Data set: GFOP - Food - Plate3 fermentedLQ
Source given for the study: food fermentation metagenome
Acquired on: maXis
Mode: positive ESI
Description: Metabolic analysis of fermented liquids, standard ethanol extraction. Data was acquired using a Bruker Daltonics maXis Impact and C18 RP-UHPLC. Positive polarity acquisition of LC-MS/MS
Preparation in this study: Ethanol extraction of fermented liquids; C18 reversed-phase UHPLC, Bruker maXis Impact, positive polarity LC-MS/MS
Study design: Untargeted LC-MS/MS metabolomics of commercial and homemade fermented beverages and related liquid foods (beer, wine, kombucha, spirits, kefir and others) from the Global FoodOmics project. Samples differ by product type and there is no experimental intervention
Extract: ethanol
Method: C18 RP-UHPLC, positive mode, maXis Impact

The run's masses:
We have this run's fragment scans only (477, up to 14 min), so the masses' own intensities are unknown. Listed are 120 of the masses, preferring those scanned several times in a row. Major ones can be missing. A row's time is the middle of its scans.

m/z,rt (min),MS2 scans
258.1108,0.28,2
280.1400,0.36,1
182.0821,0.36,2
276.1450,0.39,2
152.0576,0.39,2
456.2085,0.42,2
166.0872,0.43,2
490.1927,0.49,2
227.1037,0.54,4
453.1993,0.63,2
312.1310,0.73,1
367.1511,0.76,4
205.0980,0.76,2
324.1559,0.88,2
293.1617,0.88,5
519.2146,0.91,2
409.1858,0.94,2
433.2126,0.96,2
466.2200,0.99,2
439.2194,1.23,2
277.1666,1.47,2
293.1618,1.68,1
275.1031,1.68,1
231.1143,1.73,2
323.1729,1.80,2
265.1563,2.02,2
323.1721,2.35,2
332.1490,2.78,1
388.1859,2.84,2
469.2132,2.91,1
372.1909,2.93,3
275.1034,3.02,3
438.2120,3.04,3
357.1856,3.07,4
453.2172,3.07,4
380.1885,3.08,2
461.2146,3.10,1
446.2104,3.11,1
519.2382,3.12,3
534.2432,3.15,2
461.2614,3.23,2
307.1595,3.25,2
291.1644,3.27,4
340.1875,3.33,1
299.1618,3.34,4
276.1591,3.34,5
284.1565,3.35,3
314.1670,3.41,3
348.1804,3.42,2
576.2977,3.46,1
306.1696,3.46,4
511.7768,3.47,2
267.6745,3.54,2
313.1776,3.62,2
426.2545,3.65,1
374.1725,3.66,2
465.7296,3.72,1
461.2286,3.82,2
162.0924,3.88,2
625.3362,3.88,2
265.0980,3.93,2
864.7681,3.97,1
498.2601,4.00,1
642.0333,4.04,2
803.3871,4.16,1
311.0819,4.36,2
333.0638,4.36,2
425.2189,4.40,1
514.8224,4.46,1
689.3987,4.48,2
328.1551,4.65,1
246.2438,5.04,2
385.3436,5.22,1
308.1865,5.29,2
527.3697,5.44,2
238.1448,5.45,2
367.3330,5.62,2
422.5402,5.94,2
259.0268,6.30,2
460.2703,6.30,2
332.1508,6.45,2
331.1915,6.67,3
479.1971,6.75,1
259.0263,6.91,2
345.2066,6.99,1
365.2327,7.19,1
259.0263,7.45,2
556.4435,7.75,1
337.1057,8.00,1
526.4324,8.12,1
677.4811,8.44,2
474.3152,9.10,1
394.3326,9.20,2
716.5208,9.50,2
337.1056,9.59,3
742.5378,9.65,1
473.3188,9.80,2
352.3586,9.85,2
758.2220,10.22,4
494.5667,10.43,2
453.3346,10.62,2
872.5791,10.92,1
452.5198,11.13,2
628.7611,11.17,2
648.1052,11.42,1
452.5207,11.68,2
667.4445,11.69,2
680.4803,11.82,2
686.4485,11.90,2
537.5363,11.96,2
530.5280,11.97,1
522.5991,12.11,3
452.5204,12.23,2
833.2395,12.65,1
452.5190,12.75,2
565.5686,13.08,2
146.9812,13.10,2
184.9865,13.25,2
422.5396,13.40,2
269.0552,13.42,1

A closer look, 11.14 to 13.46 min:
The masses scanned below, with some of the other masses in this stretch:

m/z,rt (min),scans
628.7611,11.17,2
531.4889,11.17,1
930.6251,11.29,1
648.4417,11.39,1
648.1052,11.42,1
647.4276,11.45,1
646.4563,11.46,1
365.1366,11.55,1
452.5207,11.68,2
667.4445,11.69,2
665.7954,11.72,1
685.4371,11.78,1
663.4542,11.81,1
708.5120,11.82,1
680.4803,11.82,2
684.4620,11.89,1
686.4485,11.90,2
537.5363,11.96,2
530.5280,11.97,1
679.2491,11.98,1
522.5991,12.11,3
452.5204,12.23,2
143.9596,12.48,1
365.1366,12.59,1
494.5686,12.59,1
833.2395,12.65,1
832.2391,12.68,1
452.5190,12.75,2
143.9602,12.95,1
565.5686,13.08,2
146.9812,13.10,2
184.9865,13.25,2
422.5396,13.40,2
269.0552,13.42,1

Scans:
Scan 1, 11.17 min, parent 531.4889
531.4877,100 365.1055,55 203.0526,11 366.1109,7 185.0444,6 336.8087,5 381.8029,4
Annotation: Ion formula C32H64N2NaO2+; adduct and structure open. This ion alone may not settle the call.

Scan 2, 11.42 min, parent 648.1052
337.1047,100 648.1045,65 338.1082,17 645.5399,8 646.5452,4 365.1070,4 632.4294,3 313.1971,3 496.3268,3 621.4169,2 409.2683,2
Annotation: Ranked ion formulas (unconfirmed): C23H31NNaO15S2+ 0.20.

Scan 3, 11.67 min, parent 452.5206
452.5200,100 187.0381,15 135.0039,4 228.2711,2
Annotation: Ion formula probably C31H66N+.

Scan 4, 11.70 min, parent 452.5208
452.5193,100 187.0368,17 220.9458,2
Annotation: Ion formula probably C31H66N+. A better scan would help confirm this.

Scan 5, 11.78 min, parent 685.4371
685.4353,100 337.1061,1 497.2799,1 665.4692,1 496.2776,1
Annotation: Ion formula probably C42H63NaO4P+. This ion alone may not settle the call.

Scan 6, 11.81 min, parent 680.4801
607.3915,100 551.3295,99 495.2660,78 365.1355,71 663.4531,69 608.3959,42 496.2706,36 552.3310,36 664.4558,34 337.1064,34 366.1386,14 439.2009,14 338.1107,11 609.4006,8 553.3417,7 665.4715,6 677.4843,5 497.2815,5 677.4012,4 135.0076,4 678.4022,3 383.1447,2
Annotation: Ion formula probably C42H67NO4P+. A better scan would help confirm this.

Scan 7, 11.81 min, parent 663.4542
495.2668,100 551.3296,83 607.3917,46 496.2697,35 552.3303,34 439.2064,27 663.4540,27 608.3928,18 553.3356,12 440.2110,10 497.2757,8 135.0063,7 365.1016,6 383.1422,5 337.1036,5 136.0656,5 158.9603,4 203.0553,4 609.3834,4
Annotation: Level 2: Tris(2,4-di-tert-butylphenyl)phosphate | C42H63O4P | [M+H]+ | CC(C)(C)c1ccc(OP(=O)(Oc2ccc(C(C)(C)C)cc2C(C)(C)C)Oc2ccc(C(C)(C)C)cc2C(C)(C)C)c(C(C)(C)C)c1 Isomers are not excluded. Belongs to Organic phosphoric acids and derivatives.
Fragment ions: 663.4540 precursor; 607.3917 C38H56O4P+ (C4H8 lost); 551.3296 C34H48O4P+; 495.2668 C30H40O4P+; 439.2064 C26H32O4P+; 383.1422 C22H24O4P+

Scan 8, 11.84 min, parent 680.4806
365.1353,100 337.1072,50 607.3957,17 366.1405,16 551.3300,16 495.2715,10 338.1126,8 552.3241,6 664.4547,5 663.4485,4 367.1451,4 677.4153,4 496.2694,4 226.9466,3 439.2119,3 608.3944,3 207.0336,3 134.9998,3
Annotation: Appears at about the same time as scan 7, and together they fit one molecule, C42H63O4P, as [M+H]+ there and [M+NH4]+ here. The ion is then C42H67NO4P+.

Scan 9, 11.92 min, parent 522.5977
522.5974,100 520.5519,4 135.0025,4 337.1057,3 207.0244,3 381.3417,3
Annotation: Ion formula probably C36H76N+.

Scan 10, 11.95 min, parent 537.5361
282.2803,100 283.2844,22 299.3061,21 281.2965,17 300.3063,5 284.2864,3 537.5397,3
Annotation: [M+H]+ of C34H68N2O2; a weak lead is N-[2-(hexadecanoylamino)ethyl]hexadecanamide, CCCCCCCCCCCCCCCC(=O)NCCNC(=O)CCCCCCCCCCCCCCC or something close to it. (p = 0.68). Likely class: Fatty Acyls.
Fragment ions: 537.5397 precursor; 299.3061 C18H39N2O+; 282.2803 C18H36NO+; 281.2965 C18H37N2+

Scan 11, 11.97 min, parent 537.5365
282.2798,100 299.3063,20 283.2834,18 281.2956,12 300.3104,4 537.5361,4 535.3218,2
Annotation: [M+H]+ of C34H68N2O2; a weak lead is N-[2-(hexadecanoylamino)ethyl]hexadecanamide, CCCCCCCCCCCCCCCC(=O)NCCNC(=O)CCCCCCCCCCCCCCC or something close to it. (p = 0.68). Likely class: Fatty Acyls.
Fragment ions: 537.5361 precursor; 299.3063 C18H39N2O+; 282.2798 C18H36NO+; 281.2956 C18H37N2+

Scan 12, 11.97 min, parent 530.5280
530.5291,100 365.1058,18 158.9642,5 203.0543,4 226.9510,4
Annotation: Ion formula probably C34H69NNaO+. This ion alone may not settle the call.

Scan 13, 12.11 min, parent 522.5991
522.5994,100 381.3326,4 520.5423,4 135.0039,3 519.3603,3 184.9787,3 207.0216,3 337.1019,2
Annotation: Ion formula probably C36H76N+.

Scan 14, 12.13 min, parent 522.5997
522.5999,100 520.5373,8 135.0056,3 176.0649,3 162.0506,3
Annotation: Ion formula C36H76N+; adduct and structure open.

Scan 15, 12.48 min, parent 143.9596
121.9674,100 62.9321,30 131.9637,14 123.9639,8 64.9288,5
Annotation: Likely inorganic or metal-containing ion. (p = 0.80)

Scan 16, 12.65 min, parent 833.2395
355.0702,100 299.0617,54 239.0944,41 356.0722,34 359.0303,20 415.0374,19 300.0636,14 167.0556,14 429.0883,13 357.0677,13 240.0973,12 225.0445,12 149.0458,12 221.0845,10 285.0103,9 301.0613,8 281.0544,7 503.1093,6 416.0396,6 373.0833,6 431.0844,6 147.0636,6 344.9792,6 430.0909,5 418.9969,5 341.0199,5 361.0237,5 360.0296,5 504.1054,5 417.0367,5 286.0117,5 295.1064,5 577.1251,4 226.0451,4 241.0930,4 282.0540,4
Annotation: Likely siloxane background ion. (p = 0.95)

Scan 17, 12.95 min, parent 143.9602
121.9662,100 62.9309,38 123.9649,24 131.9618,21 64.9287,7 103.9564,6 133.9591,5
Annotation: Likely inorganic or metal-containing ion. (p = 0.80)

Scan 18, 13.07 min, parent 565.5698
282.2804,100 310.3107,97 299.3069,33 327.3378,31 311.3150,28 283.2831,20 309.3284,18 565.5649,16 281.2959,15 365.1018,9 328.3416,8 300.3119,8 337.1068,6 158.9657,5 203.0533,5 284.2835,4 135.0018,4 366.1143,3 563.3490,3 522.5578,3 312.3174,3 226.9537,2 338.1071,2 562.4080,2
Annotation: [M+H]+ of C36H72N2O2; a weak lead is N-[2-(hexadecanoylamino)ethyl]octadecanamide, CCCCCCCCCCCCCCCCCC(=O)NCCNC(=O)CCCCCCCCCCCCCCC or something close to it. (p = 0.57).
Fragment ions: 565.5649 precursor; 327.3378 C20H43N2O+; 310.3107 C20H40NO+; 309.3284 C20H41N2+; 299.3069 C18H39N2O+; 282.2804 C18H36NO+; 281.2959 C18H37N2+

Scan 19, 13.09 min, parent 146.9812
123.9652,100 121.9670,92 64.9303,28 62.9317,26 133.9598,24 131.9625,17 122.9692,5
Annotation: Likely inorganic or metal-containing ion. (p = 0.80)

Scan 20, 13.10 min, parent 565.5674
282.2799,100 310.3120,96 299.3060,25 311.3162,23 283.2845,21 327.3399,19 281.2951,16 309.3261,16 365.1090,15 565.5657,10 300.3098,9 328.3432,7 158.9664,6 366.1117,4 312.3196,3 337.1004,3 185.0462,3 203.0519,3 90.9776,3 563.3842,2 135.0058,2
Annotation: [M+H]+ of C36H72N2O2; a weak lead is N-[2-(hexadecanoylamino)ethyl]octadecanamide, CCCCCCCCCCCCCCCCCC(=O)NCCNC(=O)CCCCCCCCCCCCCCC or something close to it. A better scan would help confirm this. (p = 0.50).
Fragment ions: 565.5657 precursor; 327.3399 C20H43N2O+; 310.3120 C20H40NO+; 299.3060 C18H39N2O+; 282.2799 C18H36NO+

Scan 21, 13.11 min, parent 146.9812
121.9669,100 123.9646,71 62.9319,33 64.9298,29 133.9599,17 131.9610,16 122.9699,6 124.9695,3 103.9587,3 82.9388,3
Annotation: Likely inorganic or metal-containing ion. (p = 0.80)

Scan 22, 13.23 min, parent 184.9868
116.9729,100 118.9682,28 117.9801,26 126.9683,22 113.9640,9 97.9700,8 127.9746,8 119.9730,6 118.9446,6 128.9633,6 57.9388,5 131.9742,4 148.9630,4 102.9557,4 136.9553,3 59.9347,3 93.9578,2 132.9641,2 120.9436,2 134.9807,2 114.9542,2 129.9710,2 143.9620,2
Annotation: Likely inorganic or metal-containing ion. (p = 0.80)

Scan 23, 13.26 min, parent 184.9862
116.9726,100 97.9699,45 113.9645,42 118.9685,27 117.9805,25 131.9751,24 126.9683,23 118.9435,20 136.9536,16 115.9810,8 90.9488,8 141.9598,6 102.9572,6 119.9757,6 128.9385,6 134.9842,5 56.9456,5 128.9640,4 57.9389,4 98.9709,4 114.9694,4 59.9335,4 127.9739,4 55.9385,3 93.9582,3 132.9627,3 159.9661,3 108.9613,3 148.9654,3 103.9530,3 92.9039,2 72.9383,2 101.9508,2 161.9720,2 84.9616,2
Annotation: Likely inorganic or metal-containing ion. A better scan would help confirm this. (p = 0.78)

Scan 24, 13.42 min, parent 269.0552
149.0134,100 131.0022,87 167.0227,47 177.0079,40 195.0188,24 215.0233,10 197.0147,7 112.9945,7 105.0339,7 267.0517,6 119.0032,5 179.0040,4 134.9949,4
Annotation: Likely metal adduct ion. (p = 0.70)

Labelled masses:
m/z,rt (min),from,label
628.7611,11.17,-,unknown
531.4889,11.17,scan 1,probably C32H64N2NaO2+
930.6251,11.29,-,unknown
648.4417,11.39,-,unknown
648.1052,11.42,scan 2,unknown
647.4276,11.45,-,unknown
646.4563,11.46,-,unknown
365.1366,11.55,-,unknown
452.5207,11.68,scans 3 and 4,tentatively C31H66N+
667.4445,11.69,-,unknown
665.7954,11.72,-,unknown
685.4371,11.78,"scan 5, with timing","probably [M+Na]+ of the molecule that gives 663.4542 (putatively Tris(2,4-di-tert-butylphenyl)phosphate), usually a lab contaminant"
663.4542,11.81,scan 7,"putatively Tris(2,4-di-tert-butylphenyl)phosphate, C42H63O4P [M+H]+, usually a lab contaminant"
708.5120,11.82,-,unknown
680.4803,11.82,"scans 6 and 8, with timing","probably [M+NH4]+ of the molecule that gives 663.4542 (putatively Tris(2,4-di-tert-butylphenyl)phosphate), usually a lab contaminant"
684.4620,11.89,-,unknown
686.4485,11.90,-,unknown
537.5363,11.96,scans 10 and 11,"tentatively N-[2-(hexadecanoylamino)ethyl]hexadecanamide or an isomer, C34H68N2O2 [M+H]+, usually a lab contaminant"
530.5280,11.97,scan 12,tentatively C34H69NNaO+
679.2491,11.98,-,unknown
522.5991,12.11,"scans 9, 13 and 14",tentatively C36H76N+
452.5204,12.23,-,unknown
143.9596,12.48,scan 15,probably an inorganic or metal-containing ion
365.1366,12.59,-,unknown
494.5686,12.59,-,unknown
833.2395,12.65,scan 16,probably a siloxane background ion
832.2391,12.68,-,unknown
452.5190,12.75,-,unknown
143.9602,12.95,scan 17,probably an inorganic or metal-containing ion
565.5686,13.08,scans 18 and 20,"tentatively N-[2-(hexadecanoylamino)ethyl]octadecanamide or an isomer, C36H72N2O2 [M+H]+, usually a lab contaminant"
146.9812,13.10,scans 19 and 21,probably an inorganic or metal-containing ion
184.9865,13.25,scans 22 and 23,probably an inorganic or metal-containing ion
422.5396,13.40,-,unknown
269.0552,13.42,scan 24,probably a metal adduct ion

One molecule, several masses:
- At 11.81 min, 3 masses probably come from one molecule, putatively Tris(2,4-di-tert-butylphenyl)phosphate (C42H63O4P), usually a lab contaminant: 663.4542 [M+H]+, 685.4371 [M+Na]+ and 680.4803 [M+NH4]+.